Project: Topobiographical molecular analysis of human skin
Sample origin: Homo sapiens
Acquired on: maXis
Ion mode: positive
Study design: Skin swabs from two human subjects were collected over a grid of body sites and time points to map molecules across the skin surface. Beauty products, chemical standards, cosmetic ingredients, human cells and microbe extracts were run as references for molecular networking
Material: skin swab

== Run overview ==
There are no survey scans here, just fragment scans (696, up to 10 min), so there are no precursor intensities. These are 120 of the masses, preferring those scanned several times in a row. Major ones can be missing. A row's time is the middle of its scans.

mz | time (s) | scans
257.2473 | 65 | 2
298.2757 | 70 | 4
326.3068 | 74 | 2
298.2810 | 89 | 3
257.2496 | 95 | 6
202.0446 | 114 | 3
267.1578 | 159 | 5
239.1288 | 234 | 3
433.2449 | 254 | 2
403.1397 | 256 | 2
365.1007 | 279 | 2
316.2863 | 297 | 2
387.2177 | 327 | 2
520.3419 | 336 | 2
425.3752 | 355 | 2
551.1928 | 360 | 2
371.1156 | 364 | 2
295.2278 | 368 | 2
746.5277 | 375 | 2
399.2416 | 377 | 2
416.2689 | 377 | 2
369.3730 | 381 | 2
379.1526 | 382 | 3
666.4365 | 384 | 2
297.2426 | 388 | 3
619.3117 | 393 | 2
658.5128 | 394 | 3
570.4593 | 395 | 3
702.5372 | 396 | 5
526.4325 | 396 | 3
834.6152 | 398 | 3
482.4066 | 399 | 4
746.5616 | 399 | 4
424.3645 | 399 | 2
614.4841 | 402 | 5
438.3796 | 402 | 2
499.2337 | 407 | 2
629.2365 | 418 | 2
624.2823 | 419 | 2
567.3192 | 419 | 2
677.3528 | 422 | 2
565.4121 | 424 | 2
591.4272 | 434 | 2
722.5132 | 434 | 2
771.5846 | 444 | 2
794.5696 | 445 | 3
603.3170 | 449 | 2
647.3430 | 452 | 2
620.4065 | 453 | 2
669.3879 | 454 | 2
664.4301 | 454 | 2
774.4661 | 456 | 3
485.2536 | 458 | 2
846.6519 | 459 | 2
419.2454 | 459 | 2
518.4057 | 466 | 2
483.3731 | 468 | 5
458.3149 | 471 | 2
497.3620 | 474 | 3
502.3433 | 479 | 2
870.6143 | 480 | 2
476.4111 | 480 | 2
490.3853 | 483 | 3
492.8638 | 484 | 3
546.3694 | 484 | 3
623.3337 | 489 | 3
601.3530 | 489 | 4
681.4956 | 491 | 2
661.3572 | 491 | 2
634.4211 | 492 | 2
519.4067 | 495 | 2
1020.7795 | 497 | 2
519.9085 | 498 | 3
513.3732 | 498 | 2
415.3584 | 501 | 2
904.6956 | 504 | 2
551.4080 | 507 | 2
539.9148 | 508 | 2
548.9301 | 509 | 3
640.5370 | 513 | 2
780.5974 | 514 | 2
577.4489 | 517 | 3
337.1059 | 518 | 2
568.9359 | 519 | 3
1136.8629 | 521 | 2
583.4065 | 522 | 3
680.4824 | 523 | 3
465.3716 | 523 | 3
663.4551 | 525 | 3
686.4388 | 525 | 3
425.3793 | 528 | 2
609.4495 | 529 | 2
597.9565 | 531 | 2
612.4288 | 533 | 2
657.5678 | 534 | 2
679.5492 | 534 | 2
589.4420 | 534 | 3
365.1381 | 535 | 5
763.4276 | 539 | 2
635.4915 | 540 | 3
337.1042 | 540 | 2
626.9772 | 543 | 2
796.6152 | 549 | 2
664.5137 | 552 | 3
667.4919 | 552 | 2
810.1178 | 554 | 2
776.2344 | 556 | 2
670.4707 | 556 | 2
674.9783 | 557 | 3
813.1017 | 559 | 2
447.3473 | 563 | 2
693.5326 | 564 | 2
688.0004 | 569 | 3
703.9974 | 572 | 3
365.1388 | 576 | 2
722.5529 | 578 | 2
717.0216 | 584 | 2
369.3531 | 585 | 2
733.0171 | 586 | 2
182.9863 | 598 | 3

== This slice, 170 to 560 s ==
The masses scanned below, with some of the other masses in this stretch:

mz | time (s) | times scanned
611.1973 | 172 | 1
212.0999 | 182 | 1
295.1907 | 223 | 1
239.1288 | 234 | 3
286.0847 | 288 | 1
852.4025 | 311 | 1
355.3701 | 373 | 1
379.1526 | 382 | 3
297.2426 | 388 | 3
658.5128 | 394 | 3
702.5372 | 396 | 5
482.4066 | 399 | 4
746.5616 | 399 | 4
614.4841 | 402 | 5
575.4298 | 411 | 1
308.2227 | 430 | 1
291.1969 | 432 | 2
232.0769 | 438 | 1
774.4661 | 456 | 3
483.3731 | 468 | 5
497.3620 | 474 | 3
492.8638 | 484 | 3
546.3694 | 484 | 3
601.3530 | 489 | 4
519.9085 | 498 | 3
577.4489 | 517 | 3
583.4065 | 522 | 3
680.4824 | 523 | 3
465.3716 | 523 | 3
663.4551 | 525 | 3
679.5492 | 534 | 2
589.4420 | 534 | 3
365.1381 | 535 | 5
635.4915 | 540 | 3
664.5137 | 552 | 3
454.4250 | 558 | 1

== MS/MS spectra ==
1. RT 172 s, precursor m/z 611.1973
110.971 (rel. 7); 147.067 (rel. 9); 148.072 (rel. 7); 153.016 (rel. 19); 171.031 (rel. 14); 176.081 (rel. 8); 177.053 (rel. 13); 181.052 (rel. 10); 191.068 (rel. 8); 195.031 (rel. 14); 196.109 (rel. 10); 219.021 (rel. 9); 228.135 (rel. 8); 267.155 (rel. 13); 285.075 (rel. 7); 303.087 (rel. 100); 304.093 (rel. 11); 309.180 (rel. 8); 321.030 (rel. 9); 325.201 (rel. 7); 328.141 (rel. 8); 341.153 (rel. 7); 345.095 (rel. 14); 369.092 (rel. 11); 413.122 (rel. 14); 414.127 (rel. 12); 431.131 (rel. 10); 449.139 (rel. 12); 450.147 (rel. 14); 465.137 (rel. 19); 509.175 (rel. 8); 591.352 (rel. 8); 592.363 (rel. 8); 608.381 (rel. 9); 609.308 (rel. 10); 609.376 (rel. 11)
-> [M+H]+ of C28H34O15; probably Hesperidin, COc1ccc(C2CC(=O)c3c(O)cc(OC4OC(COC5OC(C)C(O)C(O)C5O)C(O)C(O)C4O)cc3O2)cc1O or a near isomer. Confidence 0.89. Likely class: Flavonoids.
Candidates for C28H34O15 [M+H]+, with the chance of each: 0.10 Hesperidin, COc1ccc(C2CC(=O)c3c(O)cc(OC4OC(COC5OC(C)C(O)C(O)C5O)C(O)C(O)C4O)cc3O2)cc1O; 0.09 COc1ccc(C2CC(=O)c3c(O)cc(OC4OC(C)C(O)C(O)C4OC4OC(CO)C(O)C(O)C4O)cc3O2)cc1O; 0.05 COc1cc(O)cc(C2CC(=O)c3c(O)cc(OC4OC(CO)C(O)C(O)C4OC4OC(C)C(O)C(O)C4O)cc3O2)c1; 0.03 Neohesperidin, COc1ccc(C2CC(=O)c3c(O)cc(OC4OC(CO)C(O)C(O)C4OC4OC(C)C(O)C(O)C4O)cc3O2)cc1O; 0.03 COc1cc(C2CC(=O)c3c(O)cc(OC4OC(CO)C(O)C(O)C4OC4OC(C)C(O)C(O)C4O)cc3O2)ccc1O; 0.70 other
Peak assignments: 153.016 C7H5O4+; 177.053 C10H9O3+; 191.068 C11H11O3+; 267.155 C15H23O4+; 285.075 C16H13O5+; 309.180 C21H25O2+; 325.201 C18H29O5+; 345.095 C18H17O7+; 369.092 C20H17O7+; 431.131 C22H23O9+; 449.139 C22H25O10+; 465.137 C22H25O11+

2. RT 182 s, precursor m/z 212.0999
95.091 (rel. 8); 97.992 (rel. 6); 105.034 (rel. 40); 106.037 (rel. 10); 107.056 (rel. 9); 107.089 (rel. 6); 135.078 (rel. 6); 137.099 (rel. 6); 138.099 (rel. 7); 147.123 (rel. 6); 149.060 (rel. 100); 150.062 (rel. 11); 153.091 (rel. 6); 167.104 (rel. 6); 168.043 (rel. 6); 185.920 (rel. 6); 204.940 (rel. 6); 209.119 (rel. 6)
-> [M+H]+ of C11H14O4; best candidate, uncertain: 2-(2-Hydroxyethoxy)ethyl benzoate, O=C(OCCOCCO)c1ccccc1. Confidence 0.65. Likely class: Benzene and substituted derivatives. The selected precursor is its M+1 isotope peak.

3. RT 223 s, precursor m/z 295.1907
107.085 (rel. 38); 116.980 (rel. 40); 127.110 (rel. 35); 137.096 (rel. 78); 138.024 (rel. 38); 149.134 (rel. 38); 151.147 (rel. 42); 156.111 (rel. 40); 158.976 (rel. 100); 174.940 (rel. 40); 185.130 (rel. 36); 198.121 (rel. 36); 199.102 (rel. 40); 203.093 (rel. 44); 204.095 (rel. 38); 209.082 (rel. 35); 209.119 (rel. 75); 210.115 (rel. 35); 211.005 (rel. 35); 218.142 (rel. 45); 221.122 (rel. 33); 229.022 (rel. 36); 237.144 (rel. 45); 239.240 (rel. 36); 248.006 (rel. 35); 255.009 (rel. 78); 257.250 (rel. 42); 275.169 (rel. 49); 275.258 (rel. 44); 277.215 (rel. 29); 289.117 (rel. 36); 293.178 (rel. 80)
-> Tentative composition C17H27O4+. A better scan would help confirm this. Some main peaks are unassigned, so the spectrum may be mixed.

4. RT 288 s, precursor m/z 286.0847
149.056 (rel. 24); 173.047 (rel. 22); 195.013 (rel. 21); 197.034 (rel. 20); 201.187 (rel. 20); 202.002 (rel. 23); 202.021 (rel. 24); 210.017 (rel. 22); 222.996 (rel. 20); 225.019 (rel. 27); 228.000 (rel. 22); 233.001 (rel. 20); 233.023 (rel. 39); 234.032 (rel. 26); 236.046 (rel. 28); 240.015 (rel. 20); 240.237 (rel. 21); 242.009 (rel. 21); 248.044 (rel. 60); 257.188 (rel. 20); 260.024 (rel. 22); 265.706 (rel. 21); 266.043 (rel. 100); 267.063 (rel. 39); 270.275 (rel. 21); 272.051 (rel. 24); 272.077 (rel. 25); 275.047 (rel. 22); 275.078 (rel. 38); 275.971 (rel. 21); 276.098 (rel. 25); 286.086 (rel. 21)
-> Tentative composition C16H13FNO3+. A better scan would help confirm this. Some main peaks are unassigned, so the spectrum may be mixed.

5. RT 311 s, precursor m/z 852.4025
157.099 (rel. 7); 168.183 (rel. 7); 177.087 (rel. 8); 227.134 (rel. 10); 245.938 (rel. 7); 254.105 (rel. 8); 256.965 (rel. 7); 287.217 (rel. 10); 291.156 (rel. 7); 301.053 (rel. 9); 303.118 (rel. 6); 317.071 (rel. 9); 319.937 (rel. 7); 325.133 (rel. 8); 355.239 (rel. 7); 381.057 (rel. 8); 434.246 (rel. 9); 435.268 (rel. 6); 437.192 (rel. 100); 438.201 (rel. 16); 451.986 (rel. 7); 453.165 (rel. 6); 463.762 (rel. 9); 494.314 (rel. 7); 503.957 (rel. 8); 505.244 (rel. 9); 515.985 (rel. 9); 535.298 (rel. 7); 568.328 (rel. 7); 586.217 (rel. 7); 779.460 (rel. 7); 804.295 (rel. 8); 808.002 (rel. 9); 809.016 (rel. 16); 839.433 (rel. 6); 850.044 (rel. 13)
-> Tentative composition C48H60NaO12+. The selected precursor is its M+1 isotope peak. Confidence 0.69.

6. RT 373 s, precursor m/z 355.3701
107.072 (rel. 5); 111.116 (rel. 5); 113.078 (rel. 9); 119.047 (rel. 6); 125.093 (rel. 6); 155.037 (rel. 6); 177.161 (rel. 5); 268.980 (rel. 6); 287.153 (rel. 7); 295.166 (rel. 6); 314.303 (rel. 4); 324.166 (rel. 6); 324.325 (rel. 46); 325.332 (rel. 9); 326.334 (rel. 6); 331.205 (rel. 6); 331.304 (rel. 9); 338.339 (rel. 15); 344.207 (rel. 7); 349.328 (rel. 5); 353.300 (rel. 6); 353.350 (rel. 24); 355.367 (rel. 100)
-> Tentative composition C22H47N2O+.

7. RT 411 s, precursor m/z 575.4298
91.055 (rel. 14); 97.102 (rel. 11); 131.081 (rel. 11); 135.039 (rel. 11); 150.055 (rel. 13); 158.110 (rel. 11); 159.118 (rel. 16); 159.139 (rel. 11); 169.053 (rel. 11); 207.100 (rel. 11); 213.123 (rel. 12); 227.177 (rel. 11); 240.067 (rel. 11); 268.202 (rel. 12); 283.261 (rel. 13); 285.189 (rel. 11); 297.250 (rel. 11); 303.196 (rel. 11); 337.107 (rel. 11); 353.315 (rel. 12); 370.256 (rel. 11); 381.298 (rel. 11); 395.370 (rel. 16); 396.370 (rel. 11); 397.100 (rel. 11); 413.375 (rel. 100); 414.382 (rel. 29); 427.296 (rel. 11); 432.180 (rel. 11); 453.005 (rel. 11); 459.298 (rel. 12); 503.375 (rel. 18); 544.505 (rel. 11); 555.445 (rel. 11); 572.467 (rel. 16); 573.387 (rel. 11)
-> Tentative composition C35H59O6+. A better scan would help confirm this. Confidence 0.76.
Peak assignments: 91.055 C7H7+; 97.102 C7H13+; 159.118 C12H15+; 159.139 C9H19O2+; 207.100 C12H15O3+; 227.177 C17H23+; 283.261 C18H35O2+; 303.196 C19H27O3+; 353.315 C26H41+; 381.298 C23H41O4+; 413.375 C29H49O+; 503.375 C31H51O5+ (loss of C4H8O)

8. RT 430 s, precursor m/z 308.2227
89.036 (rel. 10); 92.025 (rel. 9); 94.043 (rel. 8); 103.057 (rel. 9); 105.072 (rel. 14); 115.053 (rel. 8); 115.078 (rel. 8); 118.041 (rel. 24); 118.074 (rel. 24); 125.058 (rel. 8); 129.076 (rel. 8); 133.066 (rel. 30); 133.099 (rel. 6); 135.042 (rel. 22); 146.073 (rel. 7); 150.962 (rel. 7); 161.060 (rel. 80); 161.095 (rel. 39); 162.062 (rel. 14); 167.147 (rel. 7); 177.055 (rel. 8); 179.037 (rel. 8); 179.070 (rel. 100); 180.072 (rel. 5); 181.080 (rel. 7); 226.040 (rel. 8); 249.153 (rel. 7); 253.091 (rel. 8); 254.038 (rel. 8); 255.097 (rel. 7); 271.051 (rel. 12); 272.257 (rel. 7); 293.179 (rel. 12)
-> Tentative composition C18H30NO3+. This ion alone may not settle the call. Confidence 0.81.
Peak assignments: 89.036 C7H5+; 115.053 C9H7+; 125.058 C7H9O2+; 133.099 C10H13+; 135.042 C8H7O2+; 161.060 C10H9O2+; 161.095 C11H13O+; 179.070 C10H11O3+

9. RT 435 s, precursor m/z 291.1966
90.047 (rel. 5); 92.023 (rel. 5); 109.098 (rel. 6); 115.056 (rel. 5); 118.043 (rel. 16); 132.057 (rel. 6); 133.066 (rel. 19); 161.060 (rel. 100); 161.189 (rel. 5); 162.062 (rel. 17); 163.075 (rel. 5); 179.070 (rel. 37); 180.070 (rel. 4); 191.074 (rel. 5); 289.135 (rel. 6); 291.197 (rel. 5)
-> Best structure, with high confidence: Octinoxate, CCCCC(CC)COC(=O)C=Cc1ccc(OC)cc1 (C18H26O3, [M+H]+). Confidence 0.97. Likely class: Cinnamic acids and derivatives.
Candidates for C18H26O3 [M+H]+, with the chance of each: 0.97 Octinoxate, CCCCC(CC)COC(=O)C=Cc1ccc(OC)cc1; 0.03 other
Peak assignments: 161.060 C10H9O2+; 163.075 C10H11O2+; 179.070 C10H11O3+; 291.197 precursor

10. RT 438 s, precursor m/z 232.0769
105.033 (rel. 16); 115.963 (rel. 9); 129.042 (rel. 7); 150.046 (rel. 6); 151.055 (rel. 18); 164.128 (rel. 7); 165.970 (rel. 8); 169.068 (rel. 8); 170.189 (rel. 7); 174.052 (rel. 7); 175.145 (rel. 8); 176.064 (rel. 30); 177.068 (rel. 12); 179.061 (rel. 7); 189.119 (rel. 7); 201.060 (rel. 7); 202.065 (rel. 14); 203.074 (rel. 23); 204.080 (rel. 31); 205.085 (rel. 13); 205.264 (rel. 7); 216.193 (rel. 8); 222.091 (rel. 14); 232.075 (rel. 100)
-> Tentative composition C16H10NO+.

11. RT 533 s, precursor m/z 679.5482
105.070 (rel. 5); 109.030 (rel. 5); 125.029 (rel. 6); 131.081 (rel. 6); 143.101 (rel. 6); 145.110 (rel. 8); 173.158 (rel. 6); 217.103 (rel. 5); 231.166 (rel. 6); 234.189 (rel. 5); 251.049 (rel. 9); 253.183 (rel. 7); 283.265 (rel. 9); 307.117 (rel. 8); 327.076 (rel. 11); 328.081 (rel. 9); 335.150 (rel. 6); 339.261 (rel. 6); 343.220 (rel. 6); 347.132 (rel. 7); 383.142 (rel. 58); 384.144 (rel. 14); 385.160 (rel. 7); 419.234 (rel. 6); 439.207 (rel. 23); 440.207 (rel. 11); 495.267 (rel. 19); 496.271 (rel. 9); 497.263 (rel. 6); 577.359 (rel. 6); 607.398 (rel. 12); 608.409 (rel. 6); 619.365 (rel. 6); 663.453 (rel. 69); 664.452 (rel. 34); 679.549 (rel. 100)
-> Tentative composition C39H76NaO7+. This ion alone may not settle the call. Some main peaks are unassigned, so the spectrum may be mixed.

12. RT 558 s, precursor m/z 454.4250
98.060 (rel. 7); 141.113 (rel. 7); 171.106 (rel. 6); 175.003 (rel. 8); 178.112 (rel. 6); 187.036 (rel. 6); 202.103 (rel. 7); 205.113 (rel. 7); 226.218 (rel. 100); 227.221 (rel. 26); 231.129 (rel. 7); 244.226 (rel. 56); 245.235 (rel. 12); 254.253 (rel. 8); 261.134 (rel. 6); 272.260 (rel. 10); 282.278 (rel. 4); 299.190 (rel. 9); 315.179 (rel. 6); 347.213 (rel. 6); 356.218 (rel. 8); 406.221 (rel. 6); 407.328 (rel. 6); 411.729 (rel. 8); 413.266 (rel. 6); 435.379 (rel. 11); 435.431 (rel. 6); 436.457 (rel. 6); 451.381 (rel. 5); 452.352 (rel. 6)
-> Tentatively the lipid Cer 28:1;O2 (C28H55NO3, [M+H]+). Confidence 0.65.
Peak assignments: 98.060 C5H8NO+; 226.218 C14H28NO+; 244.226 C14H30NO2+; 272.260 C16H34NO2+; 282.278 C18H36NO+

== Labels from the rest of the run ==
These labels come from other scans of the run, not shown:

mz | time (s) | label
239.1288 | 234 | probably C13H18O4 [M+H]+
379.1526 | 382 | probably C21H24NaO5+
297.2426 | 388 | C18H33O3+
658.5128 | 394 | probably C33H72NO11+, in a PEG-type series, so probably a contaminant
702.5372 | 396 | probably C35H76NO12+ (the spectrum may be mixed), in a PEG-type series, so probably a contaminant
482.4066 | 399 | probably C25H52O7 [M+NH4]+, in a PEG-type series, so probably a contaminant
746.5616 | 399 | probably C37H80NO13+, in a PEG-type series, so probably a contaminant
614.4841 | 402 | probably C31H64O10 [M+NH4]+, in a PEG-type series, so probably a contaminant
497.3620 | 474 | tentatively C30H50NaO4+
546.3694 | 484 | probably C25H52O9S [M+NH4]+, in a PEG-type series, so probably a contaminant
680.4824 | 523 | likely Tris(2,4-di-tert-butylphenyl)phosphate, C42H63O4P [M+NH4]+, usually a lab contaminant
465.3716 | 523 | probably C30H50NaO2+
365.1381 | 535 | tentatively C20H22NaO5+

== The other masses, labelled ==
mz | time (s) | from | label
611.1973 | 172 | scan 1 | likely Hesperidin or an isomer, C28H34O15 [M+H]+
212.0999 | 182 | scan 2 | perhaps an isotope peak of C11H15O4+
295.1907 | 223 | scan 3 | tentatively C17H27O4+ (the spectrum may be mixed)
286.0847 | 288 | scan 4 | tentatively C16H13FNO3+ (the spectrum may be mixed)
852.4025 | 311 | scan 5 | perhaps an isotope peak of C48H60NaO12+
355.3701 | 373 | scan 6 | tentatively C22H47N2O+
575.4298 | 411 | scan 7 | tentatively C35H59O6+
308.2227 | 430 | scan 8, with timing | probably [M+NH4]+ of the molecule that gives 291.1969 (Octinoxate), usually a lab contaminant
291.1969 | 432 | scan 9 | Octinoxate, C18H26O3 [M+H]+, usually a lab contaminant
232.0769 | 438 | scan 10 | tentatively C16H10NO+
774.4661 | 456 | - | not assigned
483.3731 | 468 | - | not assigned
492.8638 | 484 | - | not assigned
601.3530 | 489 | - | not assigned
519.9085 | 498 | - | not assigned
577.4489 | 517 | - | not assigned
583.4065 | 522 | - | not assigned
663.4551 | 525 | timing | probably [M+H]+ of the molecule that gives 680.4824 (likely Tris(2,4-di-tert-butylphenyl)phosphate), usually a lab contaminant
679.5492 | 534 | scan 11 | tentatively C39H76NaO7+ (the spectrum may be mixed)
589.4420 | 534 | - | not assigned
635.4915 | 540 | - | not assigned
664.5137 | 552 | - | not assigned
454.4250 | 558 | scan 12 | tentatively Cer 28:1;O2, C28H55NO3 [M+H]+

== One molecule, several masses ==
- At 432 s, 2 masses probably come from one molecule, Octinoxate (C18H26O3), usually a lab contaminant: 291.1969 [M+H]+ and 308.2227 [M+NH4]+.
- At 523 s, 2 masses probably come from one molecule, likely Tris(2,4-di-tert-butylphenyl)phosphate (C42H63O4P), usually a lab contaminant: 680.4824 [M+NH4]+ and 663.4551 [M+H]+.